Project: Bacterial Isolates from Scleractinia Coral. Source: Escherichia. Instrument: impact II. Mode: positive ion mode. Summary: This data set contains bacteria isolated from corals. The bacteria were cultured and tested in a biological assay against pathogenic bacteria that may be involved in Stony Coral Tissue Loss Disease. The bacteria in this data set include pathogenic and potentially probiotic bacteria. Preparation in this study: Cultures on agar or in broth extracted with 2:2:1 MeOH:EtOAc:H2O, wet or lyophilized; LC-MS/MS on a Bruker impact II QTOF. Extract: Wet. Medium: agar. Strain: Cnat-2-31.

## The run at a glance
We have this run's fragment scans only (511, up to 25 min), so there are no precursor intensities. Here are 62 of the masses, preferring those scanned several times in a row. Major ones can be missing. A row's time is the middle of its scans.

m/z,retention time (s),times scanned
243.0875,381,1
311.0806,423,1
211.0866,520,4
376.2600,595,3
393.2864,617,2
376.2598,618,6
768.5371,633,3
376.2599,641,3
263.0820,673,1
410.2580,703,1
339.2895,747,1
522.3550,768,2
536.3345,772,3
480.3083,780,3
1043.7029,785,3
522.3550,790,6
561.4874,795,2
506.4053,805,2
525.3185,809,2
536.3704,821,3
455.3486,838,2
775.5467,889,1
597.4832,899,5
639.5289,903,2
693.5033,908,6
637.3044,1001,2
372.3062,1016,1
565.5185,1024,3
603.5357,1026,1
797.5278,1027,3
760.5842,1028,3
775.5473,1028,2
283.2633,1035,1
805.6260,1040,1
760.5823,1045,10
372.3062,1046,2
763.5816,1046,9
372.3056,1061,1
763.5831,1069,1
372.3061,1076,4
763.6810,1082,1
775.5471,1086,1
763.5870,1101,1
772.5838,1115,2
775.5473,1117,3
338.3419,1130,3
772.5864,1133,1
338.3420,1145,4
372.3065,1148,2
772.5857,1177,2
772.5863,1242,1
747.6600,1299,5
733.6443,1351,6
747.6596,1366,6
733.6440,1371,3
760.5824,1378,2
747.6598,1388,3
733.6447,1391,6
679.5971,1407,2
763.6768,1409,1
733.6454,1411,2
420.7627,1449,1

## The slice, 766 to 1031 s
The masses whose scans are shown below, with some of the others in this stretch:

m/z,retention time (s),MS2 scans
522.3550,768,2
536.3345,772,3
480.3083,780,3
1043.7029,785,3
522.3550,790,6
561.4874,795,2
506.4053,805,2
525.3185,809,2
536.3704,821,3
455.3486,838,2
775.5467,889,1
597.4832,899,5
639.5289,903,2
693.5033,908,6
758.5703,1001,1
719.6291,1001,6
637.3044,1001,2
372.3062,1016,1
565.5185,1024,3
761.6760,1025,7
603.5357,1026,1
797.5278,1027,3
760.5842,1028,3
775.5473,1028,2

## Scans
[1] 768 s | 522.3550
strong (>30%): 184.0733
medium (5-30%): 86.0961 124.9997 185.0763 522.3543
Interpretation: Assigned ions: 124.9997 C2H6O4P+, 86.0961 C5H12N+. The ion is C26H53NO7P+. Likely class: Glycerophospholipids.

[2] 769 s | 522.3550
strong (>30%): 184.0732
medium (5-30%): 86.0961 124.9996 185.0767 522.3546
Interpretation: Fragment formulas: 124.9996 C2H6O4P+, 86.0961 C5H12N+. Level 3: LPC 18:1 | C26H52NO7P | [M+H]+. Double-bond position and branching are not determined.

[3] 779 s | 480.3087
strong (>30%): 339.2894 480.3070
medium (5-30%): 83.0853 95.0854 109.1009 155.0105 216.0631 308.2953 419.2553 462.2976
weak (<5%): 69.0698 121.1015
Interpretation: lysophosphatidylethanolamine; LPE 18:1; C23H46NO7P; [M+H]+.

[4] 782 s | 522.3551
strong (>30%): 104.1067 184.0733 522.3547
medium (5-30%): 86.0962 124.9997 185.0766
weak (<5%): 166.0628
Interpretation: Fragments: 166.0628 C5H13NO3P+, 124.9997 C2H6O4P+, 104.1067 C5H14NO+, 86.0962 C5H12N+. LPC 18:1, C26H52NO7P, [M+H]+; lysophosphatidylcholine by its class-specific fragments.

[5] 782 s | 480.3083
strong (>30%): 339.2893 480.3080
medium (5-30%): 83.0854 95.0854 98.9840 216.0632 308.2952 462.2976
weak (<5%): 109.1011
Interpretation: Peaks explained: 462.2976 C23H45NO6P+, 339.2893 C21H39O3+, 308.2952 C20H38NO+, 95.0854 C7H11+. Level 3: LPE 18:1 | C23H46NO7P | [M+H]+.

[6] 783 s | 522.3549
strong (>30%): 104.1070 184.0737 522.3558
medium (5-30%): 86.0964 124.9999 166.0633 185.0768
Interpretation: Assigned product ions: 166.0633 C5H13NO3P+, 124.9999 C2H6O4P+, 104.1070 C5H14NO+, 86.0964 C5H12N+. Level 3: LPC 18:1 | C26H52NO7P | [M+H]+. The chain is known only by its carbons and double bonds.

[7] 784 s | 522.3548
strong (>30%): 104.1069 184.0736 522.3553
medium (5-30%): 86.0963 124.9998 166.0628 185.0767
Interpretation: Assigned ions: 104.1069 C5H14NO+, 86.0963 C5H12N+. Level 3: LPC 18:1 | C26H52NO7P | [M+H]+. The chain is known only by its carbons and double bonds.

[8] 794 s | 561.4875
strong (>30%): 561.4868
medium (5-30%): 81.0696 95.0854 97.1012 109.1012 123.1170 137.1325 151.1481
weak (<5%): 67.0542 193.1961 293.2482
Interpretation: Peaks explained: 123.1170 C9H15+, 109.1012 C8H13+, 95.0854 C7H11+, 81.0696 C6H9+. The ion is C36H65O4+.

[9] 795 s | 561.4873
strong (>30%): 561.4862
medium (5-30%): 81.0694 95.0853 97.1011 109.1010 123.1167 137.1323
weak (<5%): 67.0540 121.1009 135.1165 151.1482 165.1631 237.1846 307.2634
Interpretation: Assigned ions: 123.1167 C9H15+, 109.1010 C8H13+, 95.0853 C7H11+, 81.0694 C6H9+. The ion is C36H65O4+.

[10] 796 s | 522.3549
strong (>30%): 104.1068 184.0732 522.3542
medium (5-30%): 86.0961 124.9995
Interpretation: Fragment formulas: 104.1068 C5H14NO+, 86.0961 C5H12N+. Lipid: LPC 18:1 (C26H52NO7P, [M+H]+). Double-bond position and branching are not determined.

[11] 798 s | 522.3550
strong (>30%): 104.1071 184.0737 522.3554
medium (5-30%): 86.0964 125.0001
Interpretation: Fragments: 125.0001 C2H6O4P+, 104.1071 C5H14NO+, 86.0964 C5H12N+. [M+H]+ of LPC 18:1, C26H52NO7P (rule-based lipid annotation). The chain is known only by its carbons and double bonds.

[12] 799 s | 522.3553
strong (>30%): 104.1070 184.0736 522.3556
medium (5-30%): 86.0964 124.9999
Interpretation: Fragment formulas: 124.9999 C2H6O4P+, 104.1070 C5H14NO+, 86.0964 C5H12N+. [M+H]+ of LPC 18:1, C26H52NO7P (rule-based lipid annotation).

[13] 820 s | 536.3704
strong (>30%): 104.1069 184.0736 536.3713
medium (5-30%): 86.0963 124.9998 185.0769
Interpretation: Fragments: 124.9998 C2H6O4P+, 104.1069 C5H14NO+, 86.0963 C5H12N+. Lipid: LPC 19:1 (C27H54NO7P, [M+H]+). Double-bond position and branching are not determined.

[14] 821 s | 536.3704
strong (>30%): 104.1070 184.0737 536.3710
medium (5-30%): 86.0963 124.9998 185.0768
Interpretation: Fragment formulas: 124.9998 C2H6O4P+, 104.1070 C5H14NO+, 86.0963 C5H12N+. Lipid: LPC 19:1 (C27H54NO7P, [M+H]+).

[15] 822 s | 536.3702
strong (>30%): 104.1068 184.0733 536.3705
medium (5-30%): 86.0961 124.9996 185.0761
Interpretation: Fragments: 124.9996 C2H6O4P+, 104.1068 C5H14NO+, 86.0961 C5H12N+. lysophosphatidylcholine; LPC 19:1; C27H54NO7P; [M+H]+. The chain is known only by its carbons and double bonds.

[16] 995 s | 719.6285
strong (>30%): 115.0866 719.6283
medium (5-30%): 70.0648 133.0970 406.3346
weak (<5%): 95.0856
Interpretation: Fragment formulas: 115.0866 C5H11N2O+, 70.0648 C4H8N+. C44H83N2O5+; most likely C44H82N2O5 as [M+H]+. No structure assigned. Likely class: Carboxylic acids and derivatives.
Structure candidates for C44H82N2O5 [M+H]+, most likely first:
  CCCCCCCCC=CC(CCCCCCCCC(=O)NC(CCCN)C(=O)O)OC(=O)CCCCCCCC=CCCCCCCCCC: 0.22
  CCCCCCCCC=CCCCCCCCC(CC(=O)NC(CCCN)C(=O)O)OC(=O)CCCCCCCC=CCCCCCCCCC (in silico): 0.03
  something else: 0.75

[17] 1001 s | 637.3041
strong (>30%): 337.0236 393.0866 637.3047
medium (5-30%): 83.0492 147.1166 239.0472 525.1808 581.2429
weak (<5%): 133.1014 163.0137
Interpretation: Peaks explained: 581.2429 C29H43O8P2+, 393.0866 C15H23O8P2+, 337.0236 C11H15O8P2+, 147.1166 C11H15+. Tentatively CC(C)(C)c1ccc(OP2(=O)OCC3(CO2)COP(=O)(Oc2ccc(C(C)(C)C)cc2C(C)(C)C)OC3)c(C(C)(C)C)c1 (C33H50O8P2, [M+H]+).
Structure candidates for C33H50O8P2 [M+H]+, most likely first:
  CC(C)(C)c1ccc(OP2(=O)OCC3(CO2)COP(=O)(Oc2ccc(C(C)(C)C)cc2C(C)(C)C)OC3)c(C(C)(C)C)c1: 0.63
  something else: 0.37

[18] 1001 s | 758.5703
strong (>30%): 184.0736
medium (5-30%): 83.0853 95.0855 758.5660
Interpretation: Peaks explained: 95.0855 C7H11+, 83.0853 C6H11+. Ion formula probably C42H81NO8P+. Likely class: Glycerophospholipids.

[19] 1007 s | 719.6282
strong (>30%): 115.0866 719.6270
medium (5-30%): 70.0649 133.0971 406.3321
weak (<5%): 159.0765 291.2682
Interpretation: Assigned ions: 406.3321 C25H44NO3+, 115.0866 C5H11N2O+, 70.0649 C4H8N+. C44H83N2O5+; most likely C44H82N2O5 as [M+H]+. No structure assigned. Likely class: Carboxylic acids and derivatives.
Structure candidates for C44H82N2O5 [M+H]+, most likely first:
  CCCCCCCCC=CC(CCCCCCCCC(=O)NC(CCCN)C(=O)O)OC(=O)CCCCCCCC=CCCCCCCCCC: 0.22
  CCCCCCCCC=CCCCCCCCC(CC(=O)NC(CCCN)C(=O)O)OC(=O)CCCCCCCC=CCCCCCCCCC (in silico): 0.03
  something else: 0.75

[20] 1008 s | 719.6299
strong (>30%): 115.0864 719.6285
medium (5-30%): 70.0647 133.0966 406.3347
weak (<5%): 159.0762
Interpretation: Fragment formulas: 159.0762 C6H11N2O3+, 133.0966 C5H13N2O2+, 115.0864 C5H11N2O+, 70.0647 C4H8N+. C44H83N2O5+; most likely C44H82N2O5 as [M+H]+. No structure assigned. Likely class: Carboxylic acids and derivatives.
Structure candidates for C44H82N2O5 [M+H]+, most likely first:
  CCCCCCCCC=CC(CCCCCCCCC(=O)NC(CCCN)C(=O)O)OC(=O)CCCCCCCC=CCCCCCCCCC: 0.22
  CCCCCCCCC=CCCCCCCCC(CC(=O)NC(CCCN)C(=O)O)OC(=O)CCCCCCCC=CCCCCCCCCC (in silico): 0.03
  something else: 0.75

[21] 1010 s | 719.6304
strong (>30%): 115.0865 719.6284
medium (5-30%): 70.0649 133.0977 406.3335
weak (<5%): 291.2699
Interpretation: Assigned product ions: 133.0977 C5H13N2O2+, 115.0865 C5H11N2O+, 70.0649 C4H8N+. C44H83N2O5+; most likely C44H82N2O5 as [M+H]+. No structure assigned. Likely class: Carboxylic acids and derivatives.
Structure candidates for C44H82N2O5 [M+H]+, most likely first:
  CCCCCCCCC=CC(CCCCCCCCC(=O)NC(CCCN)C(=O)O)OC(=O)CCCCCCCC=CCCCCCCCCC: 0.22
  CCCCCCCCC=CCCCCCCCC(CC(=O)NC(CCCN)C(=O)O)OC(=O)CCCCCCCC=CCCCCCCCCC (in silico): 0.03
  something else: 0.75

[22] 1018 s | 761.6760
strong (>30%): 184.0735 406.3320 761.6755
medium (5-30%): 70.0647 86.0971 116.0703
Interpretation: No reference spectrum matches. No confident formula. Low-mass fragments fit 116.0703 C5H10NO2+, 70.0647 C4H8N+.

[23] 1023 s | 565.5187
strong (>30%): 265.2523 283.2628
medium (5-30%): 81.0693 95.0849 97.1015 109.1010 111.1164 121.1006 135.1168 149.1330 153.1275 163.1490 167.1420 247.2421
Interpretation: Peaks explained: 283.2628 C18H35O2+, 265.2523 C18H33O+. The ion is C36H69O4+.

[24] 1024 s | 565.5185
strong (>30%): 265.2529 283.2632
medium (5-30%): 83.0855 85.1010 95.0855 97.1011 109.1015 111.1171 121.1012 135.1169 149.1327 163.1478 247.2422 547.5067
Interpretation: Assigned ions: 283.2632 C18H35O2+, 265.2529 C18H33O+, 247.2422 C18H31+, 97.1011 C7H13+, 95.0855 C7H11+, 83.0855 C6H11+. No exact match. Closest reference: DG 36:2 ([M+H]+ 621.5453), shifted by -56.0262 (-C3H4O). (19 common, 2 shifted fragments) Ion C36H69O4+, neutral C36H68O4. The formula is firmer than the structure.

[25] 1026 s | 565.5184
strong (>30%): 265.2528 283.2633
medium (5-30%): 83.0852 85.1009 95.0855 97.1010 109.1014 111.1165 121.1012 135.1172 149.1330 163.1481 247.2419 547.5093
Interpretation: Assigned product ions: 283.2633 C18H35O2+, 265.2528 C18H33O+, 247.2419 C18H31+, 135.1172 C10H15+, 97.1010 C7H13+, 95.0855 C7H11+. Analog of DG 36:2; mass difference -56.0262, -C3H4O. (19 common, 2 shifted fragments) Formula C36H68O4, [M+H]+. The link is tentative.

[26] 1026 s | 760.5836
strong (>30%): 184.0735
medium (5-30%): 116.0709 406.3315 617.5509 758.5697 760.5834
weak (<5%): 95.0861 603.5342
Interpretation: Fragment formulas: 617.5509 C40H73O4+, 603.5342 C39H71O4+, 406.3315 C25H44NO3+, 116.0709 C5H10NO2+, 95.0861 C7H11+. phosphatidylcholine; PC 34:1; C42H82NO8P; [M+H]+. Sum composition; the individual chains are not resolved.

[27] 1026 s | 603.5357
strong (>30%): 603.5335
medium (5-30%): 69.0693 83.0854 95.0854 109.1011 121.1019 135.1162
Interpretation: Fragments: 135.1162 C10H15+, 121.1019 C9H13+, 109.1011 C8H13+, 95.0854 C7H11+, 83.0854 C6H11+, 69.0693 C5H9+. Ion formula probably C39H71O4+.

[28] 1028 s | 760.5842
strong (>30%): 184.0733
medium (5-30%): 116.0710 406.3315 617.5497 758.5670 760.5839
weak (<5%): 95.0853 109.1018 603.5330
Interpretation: Fragments: 617.5497 C40H73O4+, 406.3315 C25H44NO3+, 116.0710 C5H10NO2+, 95.0853 C7H11+. phosphatidylcholine; PC 34:1; C42H82NO8P; [M+H]+.

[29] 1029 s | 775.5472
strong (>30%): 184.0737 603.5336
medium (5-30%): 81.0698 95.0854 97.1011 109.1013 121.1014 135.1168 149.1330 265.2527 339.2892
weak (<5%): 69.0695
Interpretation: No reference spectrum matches. No confident formula. Low-mass fragments fit 135.1168 C10H15+, 109.1013 C8H13+, 97.1011 C7H13+, 95.0854 C7H11+, 81.0698 C6H9+.

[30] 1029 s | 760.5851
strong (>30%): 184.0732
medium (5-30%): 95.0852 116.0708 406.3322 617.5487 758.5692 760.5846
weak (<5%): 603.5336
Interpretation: Fragment formulas: 617.5487 C40H73O4+, 603.5336 C39H71O4+, 406.3322 C25H44NO3+, 116.0708 C5H10NO2+, 95.0852 C7H11+. Lipid: PC 34:1 (C42H82NO8P, [M+H]+).

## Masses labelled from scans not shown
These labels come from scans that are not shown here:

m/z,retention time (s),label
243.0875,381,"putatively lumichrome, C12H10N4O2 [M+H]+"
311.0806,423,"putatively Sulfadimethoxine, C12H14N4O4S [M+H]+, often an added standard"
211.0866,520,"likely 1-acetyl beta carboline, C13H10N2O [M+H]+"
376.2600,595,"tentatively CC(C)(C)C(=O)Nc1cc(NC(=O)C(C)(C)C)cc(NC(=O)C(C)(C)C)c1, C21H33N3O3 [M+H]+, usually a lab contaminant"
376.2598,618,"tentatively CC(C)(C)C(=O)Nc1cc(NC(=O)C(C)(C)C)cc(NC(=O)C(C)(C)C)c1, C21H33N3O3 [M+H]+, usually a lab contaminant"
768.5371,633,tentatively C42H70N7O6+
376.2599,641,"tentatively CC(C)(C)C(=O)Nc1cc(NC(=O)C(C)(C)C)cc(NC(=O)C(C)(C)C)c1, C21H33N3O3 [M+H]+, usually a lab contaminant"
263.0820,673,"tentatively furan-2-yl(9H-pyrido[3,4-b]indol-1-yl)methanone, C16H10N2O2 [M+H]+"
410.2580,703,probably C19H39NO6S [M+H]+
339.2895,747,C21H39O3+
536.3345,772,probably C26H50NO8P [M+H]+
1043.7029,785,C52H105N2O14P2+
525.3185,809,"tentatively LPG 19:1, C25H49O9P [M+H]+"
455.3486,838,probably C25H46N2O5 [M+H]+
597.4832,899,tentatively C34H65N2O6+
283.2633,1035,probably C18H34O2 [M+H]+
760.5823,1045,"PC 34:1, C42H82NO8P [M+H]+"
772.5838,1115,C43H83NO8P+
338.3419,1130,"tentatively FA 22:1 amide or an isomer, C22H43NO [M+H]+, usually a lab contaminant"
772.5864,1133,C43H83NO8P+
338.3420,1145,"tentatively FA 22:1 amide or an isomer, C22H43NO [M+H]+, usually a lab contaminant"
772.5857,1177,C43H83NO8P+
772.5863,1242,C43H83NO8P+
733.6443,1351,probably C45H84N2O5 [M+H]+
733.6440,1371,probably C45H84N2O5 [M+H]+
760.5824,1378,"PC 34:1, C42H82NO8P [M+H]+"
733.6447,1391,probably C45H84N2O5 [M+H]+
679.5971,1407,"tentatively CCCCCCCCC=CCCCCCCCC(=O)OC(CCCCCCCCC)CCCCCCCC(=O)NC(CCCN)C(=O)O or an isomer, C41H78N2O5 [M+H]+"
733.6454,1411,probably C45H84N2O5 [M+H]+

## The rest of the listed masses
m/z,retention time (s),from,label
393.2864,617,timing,"probably [M+NH4]+ of the molecule that gives 376.2598 (C21H33N3O3), usually a lab contaminant"
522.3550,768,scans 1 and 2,"LPC 18:1, C26H52NO7P [M+H]+"
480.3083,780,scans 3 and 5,"LPE 18:1, C23H46NO7P [M+H]+"
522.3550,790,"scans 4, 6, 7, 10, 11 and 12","LPC 18:1, C26H52NO7P [M+H]+"
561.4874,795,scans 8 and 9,C36H65O4+
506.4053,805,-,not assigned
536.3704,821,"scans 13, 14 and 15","LPC 19:1, C27H54NO7P [M+H]+"
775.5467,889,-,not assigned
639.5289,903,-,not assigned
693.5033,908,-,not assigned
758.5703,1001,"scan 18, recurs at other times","tentatively C42H81NO8P+ (perhaps background, or a peak's tail)"
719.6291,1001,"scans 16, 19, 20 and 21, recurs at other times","probably C44H82N2O5 [M+H]+ (perhaps background, or a peak's tail)"
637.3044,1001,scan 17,"tentatively CC(C)(C)c1ccc(OP2(=O)OCC3(CO2)COP(=O)(Oc2ccc(C(C)(C)C)cc2C(C)(C)C)OC3)c(C(C)(C)C)c1, C33H50O8P2 [M+H]+, usually a lab contaminant"
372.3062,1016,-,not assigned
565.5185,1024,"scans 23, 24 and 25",probably C36H68O4 [M+H]+
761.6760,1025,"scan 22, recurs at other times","not assigned (perhaps background, or a peak's tail)"
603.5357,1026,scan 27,tentatively C39H71O4+
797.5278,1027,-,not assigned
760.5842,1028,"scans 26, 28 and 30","PC 34:1, C42H82NO8P [M+H]+"
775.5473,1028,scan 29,not assigned
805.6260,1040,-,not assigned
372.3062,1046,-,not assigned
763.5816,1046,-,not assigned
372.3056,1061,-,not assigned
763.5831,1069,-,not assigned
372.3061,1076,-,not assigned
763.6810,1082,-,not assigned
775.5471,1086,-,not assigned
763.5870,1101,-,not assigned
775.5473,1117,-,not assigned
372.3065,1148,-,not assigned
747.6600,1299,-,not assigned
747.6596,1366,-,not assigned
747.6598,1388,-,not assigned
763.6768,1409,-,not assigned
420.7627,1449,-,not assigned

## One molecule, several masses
- At 618 s, 2 masses probably come from one molecule, tentatively CC(C)(C)C(=O)Nc1cc(NC(=O)C(C)(C)C)cc(NC(=O)C(C)(C)C)c1 (C21H33N3O3), usually a lab contaminant: 376.2598 [M+H]+ and 393.2864 [M+NH4]+.